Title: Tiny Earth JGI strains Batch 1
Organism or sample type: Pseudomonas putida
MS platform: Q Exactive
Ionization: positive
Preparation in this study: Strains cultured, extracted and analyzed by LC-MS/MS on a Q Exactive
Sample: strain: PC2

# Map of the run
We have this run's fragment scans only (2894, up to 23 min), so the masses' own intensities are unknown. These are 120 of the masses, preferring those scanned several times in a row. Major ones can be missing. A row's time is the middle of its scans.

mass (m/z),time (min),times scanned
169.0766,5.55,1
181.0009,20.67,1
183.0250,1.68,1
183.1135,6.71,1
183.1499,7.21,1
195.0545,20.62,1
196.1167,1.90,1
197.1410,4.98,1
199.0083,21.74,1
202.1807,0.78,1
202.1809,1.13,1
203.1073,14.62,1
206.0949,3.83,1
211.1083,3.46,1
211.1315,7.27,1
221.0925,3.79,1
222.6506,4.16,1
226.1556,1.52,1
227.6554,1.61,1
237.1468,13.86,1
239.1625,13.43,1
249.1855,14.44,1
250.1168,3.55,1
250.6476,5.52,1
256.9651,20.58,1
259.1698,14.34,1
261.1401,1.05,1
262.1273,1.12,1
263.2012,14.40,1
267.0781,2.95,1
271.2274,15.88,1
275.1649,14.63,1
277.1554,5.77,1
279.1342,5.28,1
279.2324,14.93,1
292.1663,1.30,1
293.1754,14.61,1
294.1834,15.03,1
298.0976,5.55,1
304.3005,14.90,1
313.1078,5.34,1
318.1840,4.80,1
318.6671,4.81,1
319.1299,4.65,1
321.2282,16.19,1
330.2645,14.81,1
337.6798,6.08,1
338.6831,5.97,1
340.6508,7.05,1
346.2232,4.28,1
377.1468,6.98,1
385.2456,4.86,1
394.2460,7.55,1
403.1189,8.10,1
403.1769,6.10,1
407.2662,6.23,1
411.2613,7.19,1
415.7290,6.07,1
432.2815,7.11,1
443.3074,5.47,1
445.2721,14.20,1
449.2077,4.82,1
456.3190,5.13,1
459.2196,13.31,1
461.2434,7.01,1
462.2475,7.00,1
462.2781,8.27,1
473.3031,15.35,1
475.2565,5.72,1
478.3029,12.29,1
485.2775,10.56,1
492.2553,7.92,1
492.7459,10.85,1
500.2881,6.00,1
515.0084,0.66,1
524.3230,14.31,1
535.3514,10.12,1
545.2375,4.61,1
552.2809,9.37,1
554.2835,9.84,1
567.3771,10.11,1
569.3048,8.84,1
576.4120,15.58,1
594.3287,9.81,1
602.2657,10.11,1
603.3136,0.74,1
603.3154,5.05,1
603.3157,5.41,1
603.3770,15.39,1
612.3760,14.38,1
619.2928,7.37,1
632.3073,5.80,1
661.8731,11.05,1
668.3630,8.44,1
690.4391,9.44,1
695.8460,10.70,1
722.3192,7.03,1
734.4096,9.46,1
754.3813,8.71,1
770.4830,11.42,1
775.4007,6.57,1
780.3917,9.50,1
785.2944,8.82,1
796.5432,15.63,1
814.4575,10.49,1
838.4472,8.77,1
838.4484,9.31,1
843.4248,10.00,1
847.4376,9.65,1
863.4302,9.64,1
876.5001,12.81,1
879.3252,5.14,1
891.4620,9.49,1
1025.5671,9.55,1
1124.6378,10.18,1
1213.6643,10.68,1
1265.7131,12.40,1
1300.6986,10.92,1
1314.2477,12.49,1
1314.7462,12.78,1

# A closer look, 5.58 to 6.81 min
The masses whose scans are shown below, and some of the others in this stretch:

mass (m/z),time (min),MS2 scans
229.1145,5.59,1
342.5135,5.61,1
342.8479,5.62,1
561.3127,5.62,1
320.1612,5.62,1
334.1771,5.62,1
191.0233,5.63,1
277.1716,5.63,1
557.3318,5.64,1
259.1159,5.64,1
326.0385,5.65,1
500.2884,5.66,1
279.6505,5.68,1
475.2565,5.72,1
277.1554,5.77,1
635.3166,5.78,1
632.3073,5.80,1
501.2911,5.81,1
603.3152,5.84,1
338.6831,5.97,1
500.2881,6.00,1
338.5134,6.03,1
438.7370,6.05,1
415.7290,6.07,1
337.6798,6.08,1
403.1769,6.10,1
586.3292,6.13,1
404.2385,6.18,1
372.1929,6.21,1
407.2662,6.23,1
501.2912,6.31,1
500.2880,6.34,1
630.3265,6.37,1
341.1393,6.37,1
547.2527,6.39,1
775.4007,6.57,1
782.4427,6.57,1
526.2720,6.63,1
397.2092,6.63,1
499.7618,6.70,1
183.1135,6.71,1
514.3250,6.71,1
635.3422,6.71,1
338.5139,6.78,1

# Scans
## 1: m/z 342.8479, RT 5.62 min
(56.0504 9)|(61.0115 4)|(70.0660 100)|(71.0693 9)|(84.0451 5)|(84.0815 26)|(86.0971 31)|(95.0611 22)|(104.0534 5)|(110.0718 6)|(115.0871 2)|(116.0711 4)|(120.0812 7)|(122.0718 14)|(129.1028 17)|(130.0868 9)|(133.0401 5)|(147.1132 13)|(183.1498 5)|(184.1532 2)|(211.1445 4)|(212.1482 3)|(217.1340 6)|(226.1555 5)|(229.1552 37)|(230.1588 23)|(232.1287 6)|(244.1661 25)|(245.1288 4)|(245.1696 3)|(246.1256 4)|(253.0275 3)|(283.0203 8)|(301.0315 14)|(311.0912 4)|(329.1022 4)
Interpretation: Small ions: 130.0868 C6H12NO2+, 129.1028 C6H13N2O+, 122.0718 C6H8N3+, 120.0812 C8H10N+, 110.0718 C5H8N3+, 95.0611 C5H7N2+, 86.0971 C5H12N+, 84.0815 C5H10N+. No confident formula. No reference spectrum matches.

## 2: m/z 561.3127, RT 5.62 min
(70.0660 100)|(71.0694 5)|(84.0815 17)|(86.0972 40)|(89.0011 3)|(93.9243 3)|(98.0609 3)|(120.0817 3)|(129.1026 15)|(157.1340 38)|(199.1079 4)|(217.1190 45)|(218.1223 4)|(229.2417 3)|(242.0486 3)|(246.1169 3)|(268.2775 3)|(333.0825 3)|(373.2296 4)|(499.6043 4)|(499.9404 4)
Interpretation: Small ions: 157.1340 C8H17N2O+, 129.1026 C6H13N2O+, 86.0972 C5H12N+, 84.0815 C5H10N+. No confident formula. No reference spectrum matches.

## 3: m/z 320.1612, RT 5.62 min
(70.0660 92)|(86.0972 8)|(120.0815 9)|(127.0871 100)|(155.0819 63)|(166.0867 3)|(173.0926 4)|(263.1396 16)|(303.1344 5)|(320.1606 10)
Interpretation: Tentatively Gly-Phe-Pro, NCC(=O)NC(Cc1ccccc1)C(=O)N1CCCC1C(=O)O or a related isomer (C16H21N3O4, [M+H]+).
Fragment ions:
  320.1606 C16H22N3O4+ precursor
  303.1344 C16H19N2O4+ loss of NH3
  263.1396 C14H19N2O3+ loss of C2H3NO
  173.0926 C7H13N2O3+
  155.0819 C7H11N2O2+
  127.0871 C6H11N2O+
  120.0815 C8H10N+
  86.0972 C5H12N+
  70.0660 C4H8N+
Structure candidates for C16H21N3O4 [M+H]+, most likely first:
  Gly-Phe-Pro, NCC(=O)NC(Cc1ccccc1)C(=O)N1CCCC1C(=O)O: 0.34
  Gly-Pro-Phe, NCC(=O)N1CCCC1C(=O)NC(Cc1ccccc1)C(=O)O: 0.15
  other: 0.51

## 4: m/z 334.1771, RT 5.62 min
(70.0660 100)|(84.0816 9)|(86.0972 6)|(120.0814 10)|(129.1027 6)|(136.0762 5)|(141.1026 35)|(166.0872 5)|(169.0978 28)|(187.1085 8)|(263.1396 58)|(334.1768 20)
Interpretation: Likely Ala-Pro-Phe, CC(N)C(=O)N1CCCC1C(=O)NC(Cc1ccccc1)C(=O)O or a close isomer (C17H23N3O4, [M+H]+). Class: Polypeptides.
Fragment ions:
  334.1768 C17H24N3O4+ precursor
  263.1396 C14H19N2O3+ loss of C3H5NO
  187.1085 C8H15N2O3+
  169.0978 C8H13N2O2+
  166.0872 C9H12NO2+
  141.1026 C7H13N2O+
  136.0762 C8H10NO+
  129.1027 C6H13N2O+
  120.0814 C8H10N+
  86.0972 C5H12N+
  84.0816 C5H10N+
  70.0660 C4H8N+

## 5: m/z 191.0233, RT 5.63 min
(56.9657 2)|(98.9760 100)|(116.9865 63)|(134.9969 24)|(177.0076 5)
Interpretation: Likely calcium adduct ion: CaC5H11O5+.

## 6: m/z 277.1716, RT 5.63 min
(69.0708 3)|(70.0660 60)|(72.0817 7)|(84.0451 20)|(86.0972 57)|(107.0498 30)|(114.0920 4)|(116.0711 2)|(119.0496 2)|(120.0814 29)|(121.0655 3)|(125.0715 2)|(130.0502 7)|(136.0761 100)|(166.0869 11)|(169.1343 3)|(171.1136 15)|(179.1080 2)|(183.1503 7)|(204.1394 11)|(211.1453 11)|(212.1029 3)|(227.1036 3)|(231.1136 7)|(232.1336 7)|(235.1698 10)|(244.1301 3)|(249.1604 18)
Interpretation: Small ions: 171.1136 C8H15N2O2+, 120.0814 C8H10N+, 86.0972 C5H12N+, 84.0451 C4H6NO+. No confident formula. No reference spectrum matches.

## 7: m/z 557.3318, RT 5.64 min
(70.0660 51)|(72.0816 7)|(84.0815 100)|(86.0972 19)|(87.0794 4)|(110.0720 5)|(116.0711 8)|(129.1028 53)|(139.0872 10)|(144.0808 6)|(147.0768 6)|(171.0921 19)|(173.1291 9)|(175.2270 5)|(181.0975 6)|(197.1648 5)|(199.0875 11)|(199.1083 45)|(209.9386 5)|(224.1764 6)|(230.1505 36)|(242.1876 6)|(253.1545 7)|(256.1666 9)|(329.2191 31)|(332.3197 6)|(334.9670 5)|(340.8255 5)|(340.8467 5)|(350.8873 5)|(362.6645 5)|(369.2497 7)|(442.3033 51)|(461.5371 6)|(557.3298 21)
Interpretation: Ion formula probably C25H45N6O8+. This scan alone may not settle the call.
Fragment ions:
  557.3298 C25H45N6O8+ precursor
  442.3033 C21H40N5O5+
  369.2497 C17H37O8+
  329.2191 C15H29N4O4+
  256.1666 C12H22N3O3+
  242.1876 C12H24N3O2+
  230.1505 C10H20N3O3+
  224.1764 C12H22N3O+
  199.1083 C9H15N2O3+
  199.0875 C12H11N2O+
  197.1648 C11H21N2O+
  181.0975 C9H13N2O2+
  173.1291 C8H17N2O2+
  171.0921 C11H11N2+
  147.0768 C5H11N2O3+
  144.0808 C10H10N+
  139.0872 C7H11N2O+
  129.1028 C6H13N2O+
  116.0711 C5H10NO2+
  110.0720 C5H8N3+
  86.0972 C5H12N+
  84.0815 C5H10N+
  72.0816 C4H10N+
  70.0660 C4H8N+

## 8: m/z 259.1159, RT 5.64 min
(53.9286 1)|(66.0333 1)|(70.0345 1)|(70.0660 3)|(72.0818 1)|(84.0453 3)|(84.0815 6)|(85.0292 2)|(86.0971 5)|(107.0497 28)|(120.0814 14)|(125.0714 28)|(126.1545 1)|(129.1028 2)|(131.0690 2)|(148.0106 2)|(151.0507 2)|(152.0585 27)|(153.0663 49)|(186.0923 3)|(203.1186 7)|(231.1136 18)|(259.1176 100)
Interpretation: Small ions: 153.0663 C7H9N2O2+, 125.0714 C6H9N2O+, 120.0814 C8H10N+, 107.0497 C7H7O+, 86.0971 C5H12N+, 84.0815 C5H10N+. Ranked ion formulas (unconfirmed): C8H15N6O4+, score 0.16. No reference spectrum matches.

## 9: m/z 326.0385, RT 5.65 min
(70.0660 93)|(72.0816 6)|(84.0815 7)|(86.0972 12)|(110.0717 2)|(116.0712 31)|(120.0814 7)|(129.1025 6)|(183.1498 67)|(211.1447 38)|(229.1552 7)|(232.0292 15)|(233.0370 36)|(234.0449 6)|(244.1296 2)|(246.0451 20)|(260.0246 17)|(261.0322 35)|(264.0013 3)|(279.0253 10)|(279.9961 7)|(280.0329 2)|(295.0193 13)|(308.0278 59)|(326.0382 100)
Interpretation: Tentatively Urothion, CSc1c(C(O)CO)sc2nc3nc(N)[nH]c(=O)c3nc12 (C11H11N5O3S2, [M+H]+).
Fragment ions:
  326.0382 C11H12N5O3S2+ precursor
  308.0278 C11H10N5O2S2+ loss of H2O
  279.9961 C9H6N5O2S2+ loss of C2H6O
  279.0253 C10H9N5OS2+•
  261.0322 C10H7N5O2S+•
  260.0246 C10H6N5O2S+
  246.0451 C10H8N5OS+ loss of CH4O2S
  234.0449 C9H8N5OS+ loss of C2H4O2S
  233.0370 C9H7N5OS+•
  232.0292 C9H6N5OS+ loss of C2H6O2S
  120.0814 C8H10N+
  70.0660 C4H8N+
Structure candidates for C11H11N5O3S2 [M+H]+, most likely first:
  Urothion, CSc1c(C(O)CO)sc2nc3nc(N)[nH]c(=O)c3nc12: 0.61
  other: 0.39

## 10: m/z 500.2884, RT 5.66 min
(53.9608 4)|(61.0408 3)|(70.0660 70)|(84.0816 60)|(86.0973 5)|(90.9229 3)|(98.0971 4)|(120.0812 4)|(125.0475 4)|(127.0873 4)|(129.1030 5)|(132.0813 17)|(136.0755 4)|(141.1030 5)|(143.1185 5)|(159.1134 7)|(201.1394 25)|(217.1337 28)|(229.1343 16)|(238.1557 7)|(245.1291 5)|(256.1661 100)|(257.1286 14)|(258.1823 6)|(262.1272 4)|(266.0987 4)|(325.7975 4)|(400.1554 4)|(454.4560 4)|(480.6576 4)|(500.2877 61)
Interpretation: Ion formula probably C26H38N5O5+.
Fragment ions:
  500.2877 C26H38N5O5+ precursor
  258.1823 C12H24N3O3+
  257.1286 C15H17N2O2+
  256.1661 C12H22N3O3+
  245.1291 C14H17N2O2+
  238.1557 C12H20N3O2+
  229.1343 C14H17N2O+
  217.1337 C13H17N2O+
  201.1394 C13H17N2+
  159.1134 C7H15N2O2+
  143.1185 C7H15N2O+
  141.1030 C7H13N2O+
  136.0755 C8H10NO+
  132.0813 C9H10N+
  129.1030 C6H13N2O+
  120.0812 C8H10N+
  98.0971 C6H12N+
  86.0973 C5H12N+
  84.0816 C5H10N+
  70.0660 C4H8N+

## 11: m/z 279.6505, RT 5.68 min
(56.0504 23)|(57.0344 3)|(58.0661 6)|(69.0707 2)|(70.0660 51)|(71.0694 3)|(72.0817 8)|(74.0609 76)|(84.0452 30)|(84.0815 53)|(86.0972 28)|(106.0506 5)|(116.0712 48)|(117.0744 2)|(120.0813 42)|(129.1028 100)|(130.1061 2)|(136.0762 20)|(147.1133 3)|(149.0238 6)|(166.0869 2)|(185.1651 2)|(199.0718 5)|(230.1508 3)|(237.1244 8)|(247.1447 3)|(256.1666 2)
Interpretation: No confident formula. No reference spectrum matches.

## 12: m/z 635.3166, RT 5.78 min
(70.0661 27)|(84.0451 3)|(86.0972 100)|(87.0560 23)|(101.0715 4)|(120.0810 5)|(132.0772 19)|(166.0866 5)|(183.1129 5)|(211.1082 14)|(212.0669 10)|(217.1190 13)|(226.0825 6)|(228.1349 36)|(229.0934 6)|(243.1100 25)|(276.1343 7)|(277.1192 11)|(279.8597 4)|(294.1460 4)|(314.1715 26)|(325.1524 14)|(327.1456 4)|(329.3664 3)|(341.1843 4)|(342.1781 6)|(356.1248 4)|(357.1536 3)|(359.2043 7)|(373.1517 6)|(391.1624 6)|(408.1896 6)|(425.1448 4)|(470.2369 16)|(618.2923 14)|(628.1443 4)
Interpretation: Small ions: 87.0560 C3H7N2O+, 86.0972 C5H12N+. Ranked ion formulas (unconfirmed): C28H43N8O9+, score 0.15. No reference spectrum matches.

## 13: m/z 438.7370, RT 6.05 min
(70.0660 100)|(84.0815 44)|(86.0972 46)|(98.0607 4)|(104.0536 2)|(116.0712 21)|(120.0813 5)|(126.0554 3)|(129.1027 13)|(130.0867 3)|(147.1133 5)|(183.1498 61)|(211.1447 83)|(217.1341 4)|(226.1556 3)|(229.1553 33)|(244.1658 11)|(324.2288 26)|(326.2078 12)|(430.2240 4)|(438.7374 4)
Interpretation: Small ions: 147.1133 C6H15N2O2+, 129.1027 C6H13N2O+, 116.0712 C5H10NO2+, 86.0972 C5H12N+, 84.0815 C5H10N+. No confident formula. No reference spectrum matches.

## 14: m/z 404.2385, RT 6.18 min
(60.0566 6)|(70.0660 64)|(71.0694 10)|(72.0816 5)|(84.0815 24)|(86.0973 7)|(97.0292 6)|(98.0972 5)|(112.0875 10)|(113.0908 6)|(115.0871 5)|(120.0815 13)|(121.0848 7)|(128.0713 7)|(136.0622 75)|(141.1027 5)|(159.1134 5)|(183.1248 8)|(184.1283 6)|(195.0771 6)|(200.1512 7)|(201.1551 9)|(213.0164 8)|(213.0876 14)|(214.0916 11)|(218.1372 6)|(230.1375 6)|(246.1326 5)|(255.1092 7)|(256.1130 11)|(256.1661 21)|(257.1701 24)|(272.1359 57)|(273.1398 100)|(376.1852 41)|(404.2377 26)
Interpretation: Small ions: 136.0622 C5H6N5+, 128.0713 C6H10NO2+, 120.0815 C8H10N+, 112.0875 C5H10N3+, 98.0972 C6H12N+, 97.0292 C5H5O2+, 86.0973 C5H12N+, 84.0815 C5H10N+. No confident formula. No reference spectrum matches.

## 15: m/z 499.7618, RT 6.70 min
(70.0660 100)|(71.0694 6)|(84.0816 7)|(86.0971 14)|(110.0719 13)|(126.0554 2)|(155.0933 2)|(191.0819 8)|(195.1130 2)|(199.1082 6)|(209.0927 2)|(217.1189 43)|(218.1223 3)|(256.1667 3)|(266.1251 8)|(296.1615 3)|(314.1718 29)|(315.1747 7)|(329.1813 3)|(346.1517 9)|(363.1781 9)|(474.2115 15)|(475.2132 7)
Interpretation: Small ions: 110.0719 C5H8N3+, 86.0971 C5H12N+, 84.0816 C5H10N+. No confident formula. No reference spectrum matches.

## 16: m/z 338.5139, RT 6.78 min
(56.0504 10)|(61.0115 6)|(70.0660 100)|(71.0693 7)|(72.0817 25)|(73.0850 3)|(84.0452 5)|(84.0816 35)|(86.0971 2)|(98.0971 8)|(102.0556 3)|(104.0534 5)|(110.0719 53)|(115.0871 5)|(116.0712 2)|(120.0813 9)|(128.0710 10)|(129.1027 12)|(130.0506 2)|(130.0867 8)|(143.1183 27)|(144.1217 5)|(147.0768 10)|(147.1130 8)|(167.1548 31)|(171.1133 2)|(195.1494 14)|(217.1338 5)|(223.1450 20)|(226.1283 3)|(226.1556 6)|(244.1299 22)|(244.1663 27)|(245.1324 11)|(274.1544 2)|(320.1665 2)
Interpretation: Small ions: 130.0867 C6H12NO2+, 129.1027 C6H13N2O+, 128.0710 C6H10NO2+, 120.0813 C8H10N+, 115.0871 C5H11N2O+, 110.0719 C5H8N3+, 98.0971 C6H12N+, 84.0816 C5H10N+, 84.0452 C4H6NO+. No confident formula. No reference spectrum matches.

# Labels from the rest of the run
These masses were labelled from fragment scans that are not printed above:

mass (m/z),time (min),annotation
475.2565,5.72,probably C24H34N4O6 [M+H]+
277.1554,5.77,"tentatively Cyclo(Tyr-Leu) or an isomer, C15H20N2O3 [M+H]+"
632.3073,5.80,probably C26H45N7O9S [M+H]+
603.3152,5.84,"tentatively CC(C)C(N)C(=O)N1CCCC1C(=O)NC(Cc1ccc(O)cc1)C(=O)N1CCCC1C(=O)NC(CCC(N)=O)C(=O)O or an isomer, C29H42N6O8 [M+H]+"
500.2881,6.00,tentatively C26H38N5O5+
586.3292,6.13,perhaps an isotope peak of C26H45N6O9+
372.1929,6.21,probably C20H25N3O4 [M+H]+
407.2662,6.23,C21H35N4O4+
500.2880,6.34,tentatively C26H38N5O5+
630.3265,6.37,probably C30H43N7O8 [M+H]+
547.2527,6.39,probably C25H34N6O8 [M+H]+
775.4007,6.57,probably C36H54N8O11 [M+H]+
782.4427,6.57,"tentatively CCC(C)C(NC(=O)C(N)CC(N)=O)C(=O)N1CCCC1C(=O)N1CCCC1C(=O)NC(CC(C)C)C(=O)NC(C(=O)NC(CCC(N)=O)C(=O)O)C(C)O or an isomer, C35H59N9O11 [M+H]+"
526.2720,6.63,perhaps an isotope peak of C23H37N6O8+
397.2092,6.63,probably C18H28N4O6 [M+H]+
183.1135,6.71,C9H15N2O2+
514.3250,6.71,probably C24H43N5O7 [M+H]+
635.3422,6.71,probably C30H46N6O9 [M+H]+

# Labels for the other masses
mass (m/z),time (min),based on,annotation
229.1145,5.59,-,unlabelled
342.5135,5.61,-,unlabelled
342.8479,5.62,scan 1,unlabelled
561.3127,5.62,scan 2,unlabelled
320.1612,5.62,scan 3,"tentatively Gly-Phe-Pro or an isomer, C16H21N3O4 [M+H]+"
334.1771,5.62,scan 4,"likely Ala-Pro-Phe or an isomer, C17H23N3O4 [M+H]+"
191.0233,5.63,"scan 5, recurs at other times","probably a calcium adduct ion (perhaps background, or a peak's tail)"
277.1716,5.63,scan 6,unlabelled
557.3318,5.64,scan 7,tentatively C25H45N6O8+
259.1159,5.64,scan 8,unlabelled
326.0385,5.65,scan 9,"tentatively Urothion, C11H11N5O3S2 [M+H]+"
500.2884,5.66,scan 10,tentatively C26H38N5O5+
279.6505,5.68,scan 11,unlabelled
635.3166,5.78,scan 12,unlabelled
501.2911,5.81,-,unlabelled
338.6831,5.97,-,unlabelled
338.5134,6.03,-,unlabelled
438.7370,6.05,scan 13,unlabelled
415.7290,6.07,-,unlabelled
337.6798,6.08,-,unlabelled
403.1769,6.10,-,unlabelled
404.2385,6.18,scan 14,unlabelled
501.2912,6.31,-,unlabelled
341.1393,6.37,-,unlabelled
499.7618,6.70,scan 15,unlabelled
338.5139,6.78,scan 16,unlabelled